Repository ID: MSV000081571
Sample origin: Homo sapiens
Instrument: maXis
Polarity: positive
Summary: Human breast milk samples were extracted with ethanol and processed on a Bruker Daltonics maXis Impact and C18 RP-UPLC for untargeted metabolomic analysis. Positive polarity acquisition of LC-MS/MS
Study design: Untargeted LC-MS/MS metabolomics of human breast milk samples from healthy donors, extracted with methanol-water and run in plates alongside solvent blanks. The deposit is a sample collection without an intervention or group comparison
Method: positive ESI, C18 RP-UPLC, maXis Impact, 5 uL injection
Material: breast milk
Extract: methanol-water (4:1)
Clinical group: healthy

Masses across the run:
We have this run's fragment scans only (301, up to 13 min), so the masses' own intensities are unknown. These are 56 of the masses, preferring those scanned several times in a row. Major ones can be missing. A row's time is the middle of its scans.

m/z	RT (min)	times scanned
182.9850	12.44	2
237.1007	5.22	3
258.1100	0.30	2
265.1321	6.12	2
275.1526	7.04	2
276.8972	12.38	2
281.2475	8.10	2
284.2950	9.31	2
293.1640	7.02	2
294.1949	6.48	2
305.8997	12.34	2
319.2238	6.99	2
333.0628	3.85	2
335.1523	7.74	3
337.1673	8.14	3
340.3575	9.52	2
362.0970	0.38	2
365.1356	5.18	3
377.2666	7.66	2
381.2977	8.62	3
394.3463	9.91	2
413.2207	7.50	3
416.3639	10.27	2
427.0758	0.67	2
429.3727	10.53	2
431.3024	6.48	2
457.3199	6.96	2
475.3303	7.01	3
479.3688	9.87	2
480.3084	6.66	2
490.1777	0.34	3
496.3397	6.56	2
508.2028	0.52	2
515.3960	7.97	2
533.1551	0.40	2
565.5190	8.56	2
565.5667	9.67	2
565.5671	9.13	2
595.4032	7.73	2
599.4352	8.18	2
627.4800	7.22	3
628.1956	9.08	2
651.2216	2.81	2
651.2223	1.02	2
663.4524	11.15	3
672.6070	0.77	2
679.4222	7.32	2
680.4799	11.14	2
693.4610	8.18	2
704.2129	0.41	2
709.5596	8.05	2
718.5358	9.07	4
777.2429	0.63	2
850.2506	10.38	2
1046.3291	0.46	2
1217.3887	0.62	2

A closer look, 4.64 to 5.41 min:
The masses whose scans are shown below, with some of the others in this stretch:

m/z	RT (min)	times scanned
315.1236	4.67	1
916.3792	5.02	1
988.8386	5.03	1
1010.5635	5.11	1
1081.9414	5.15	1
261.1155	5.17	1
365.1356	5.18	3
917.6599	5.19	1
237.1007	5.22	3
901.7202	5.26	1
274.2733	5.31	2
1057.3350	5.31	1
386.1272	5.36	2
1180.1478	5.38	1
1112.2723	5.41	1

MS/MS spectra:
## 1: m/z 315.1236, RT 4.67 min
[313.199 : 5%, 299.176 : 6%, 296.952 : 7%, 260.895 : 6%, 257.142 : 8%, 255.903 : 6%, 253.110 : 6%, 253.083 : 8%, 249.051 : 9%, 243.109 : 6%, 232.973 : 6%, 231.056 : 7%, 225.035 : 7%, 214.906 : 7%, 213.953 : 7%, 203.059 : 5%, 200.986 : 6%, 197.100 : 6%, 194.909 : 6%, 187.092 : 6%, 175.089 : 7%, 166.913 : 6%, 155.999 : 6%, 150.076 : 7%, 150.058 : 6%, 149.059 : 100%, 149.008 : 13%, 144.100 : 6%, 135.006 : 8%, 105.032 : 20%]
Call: [M+H]+ of C18H18O5, probably Diethylene glycol dibenzoate, O=C(OCCOCCOC(=O)c1ccccc1)c1ccccc1. A better scan would help confirm this.
Structure candidates for C18H18O5 [M+H]+, most likely first:
73% Diethylene glycol dibenzoate, O=C(OCCOCCOC(=O)c1ccccc1)c1ccccc1
27% not listed

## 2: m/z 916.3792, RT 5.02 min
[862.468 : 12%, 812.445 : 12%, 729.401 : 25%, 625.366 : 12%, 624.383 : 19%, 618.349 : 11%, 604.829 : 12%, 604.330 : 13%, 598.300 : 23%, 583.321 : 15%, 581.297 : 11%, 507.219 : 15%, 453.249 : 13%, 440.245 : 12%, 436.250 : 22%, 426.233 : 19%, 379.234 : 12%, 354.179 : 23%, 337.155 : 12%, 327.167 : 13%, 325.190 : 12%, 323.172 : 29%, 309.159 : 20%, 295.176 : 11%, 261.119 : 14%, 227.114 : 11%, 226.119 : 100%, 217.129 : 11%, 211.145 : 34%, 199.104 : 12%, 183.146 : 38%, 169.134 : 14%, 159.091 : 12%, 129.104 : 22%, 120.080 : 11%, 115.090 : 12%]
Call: Fragments with one fitting formula: 169.134 C9H17N2O+, 120.080 C8H10N+.

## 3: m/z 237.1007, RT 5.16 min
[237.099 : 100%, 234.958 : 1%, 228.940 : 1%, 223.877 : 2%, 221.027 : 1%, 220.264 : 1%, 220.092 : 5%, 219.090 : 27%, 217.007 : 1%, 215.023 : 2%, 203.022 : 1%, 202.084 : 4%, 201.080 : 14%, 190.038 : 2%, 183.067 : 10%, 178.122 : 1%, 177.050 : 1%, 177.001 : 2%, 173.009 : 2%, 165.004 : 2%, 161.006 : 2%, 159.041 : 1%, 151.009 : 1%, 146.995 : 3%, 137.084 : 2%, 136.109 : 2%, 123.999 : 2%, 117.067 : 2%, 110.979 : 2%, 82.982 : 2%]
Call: Losses from the precursor: H2O to 219.090, 2 H2O to 201.080.

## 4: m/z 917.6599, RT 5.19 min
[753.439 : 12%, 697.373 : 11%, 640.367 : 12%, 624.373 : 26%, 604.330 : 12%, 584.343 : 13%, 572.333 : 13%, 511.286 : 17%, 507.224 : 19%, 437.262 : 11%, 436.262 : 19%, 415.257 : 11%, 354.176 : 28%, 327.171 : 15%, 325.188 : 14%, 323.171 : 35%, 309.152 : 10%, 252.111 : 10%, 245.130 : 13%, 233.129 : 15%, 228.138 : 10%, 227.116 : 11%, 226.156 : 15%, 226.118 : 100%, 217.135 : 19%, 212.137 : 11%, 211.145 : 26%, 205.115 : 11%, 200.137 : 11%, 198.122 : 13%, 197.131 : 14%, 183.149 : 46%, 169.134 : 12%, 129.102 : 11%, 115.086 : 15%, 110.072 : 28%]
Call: Fragments with one fitting formula: 169.134 C9H17N2O+.

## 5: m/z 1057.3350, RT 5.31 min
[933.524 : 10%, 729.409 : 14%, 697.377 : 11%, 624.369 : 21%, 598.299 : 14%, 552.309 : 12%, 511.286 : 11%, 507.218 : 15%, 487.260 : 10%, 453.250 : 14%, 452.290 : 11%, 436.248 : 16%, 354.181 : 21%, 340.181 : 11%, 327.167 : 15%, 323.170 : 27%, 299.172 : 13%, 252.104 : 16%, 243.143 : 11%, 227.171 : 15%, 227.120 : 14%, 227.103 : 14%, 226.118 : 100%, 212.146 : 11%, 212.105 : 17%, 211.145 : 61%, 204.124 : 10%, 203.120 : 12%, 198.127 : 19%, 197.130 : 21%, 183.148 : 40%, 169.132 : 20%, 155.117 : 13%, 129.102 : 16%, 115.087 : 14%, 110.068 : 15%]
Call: Fragments with one fitting formula: 129.102 C6H13N2O+, 115.087 C5H11N2O+.

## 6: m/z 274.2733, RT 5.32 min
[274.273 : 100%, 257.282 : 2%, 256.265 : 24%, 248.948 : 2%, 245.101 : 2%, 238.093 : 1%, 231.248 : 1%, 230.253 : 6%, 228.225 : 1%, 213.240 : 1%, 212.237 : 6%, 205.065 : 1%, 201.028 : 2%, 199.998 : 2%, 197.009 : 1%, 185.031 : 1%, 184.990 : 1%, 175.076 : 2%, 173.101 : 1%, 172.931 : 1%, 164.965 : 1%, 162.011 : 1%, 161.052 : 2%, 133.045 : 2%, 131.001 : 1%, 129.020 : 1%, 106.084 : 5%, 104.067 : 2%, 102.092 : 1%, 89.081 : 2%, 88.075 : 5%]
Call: C16H36NO2+; most likely C16H35NO2 as [M+H]+. No structure assigned.
Structure candidates, most likely first:
28% Lauryldiethanolamine, CCCCCCCCCCCCN(CCO)CCO as [M+H]+
13% Palmitic acid, CCCCCCCCCCCCCCCC(=O)O as [M+NH4]+
59% not listed

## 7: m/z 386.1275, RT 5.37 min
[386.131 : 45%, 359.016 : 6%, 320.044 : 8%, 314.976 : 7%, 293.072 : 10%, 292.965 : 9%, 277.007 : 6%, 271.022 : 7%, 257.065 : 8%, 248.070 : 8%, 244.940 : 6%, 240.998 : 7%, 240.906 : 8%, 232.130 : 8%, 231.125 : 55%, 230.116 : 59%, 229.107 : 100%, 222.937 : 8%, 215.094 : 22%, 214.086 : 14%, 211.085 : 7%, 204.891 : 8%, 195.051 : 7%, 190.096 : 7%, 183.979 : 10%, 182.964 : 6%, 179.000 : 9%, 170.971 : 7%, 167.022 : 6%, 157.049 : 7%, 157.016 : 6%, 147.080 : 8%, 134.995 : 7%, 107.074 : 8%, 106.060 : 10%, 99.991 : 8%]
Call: C18H20N5O3S+; most likely C18H19N5O3S as [M+H]+. No structure assigned.

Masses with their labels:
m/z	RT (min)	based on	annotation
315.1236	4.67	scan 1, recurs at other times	likely Diethylene glycol dibenzoate, C18H18O5 [M+H]+, usually a lab contaminant (perhaps background, or a peak's tail)
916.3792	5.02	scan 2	unknown
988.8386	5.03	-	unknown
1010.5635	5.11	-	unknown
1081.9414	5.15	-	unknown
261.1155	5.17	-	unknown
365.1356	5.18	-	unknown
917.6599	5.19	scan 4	unknown
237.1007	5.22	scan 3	unknown
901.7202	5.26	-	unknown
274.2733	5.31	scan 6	probably C16H35NO2 [M+H]+
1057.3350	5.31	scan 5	unknown
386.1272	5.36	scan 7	probably C18H19N5O3S [M+H]+
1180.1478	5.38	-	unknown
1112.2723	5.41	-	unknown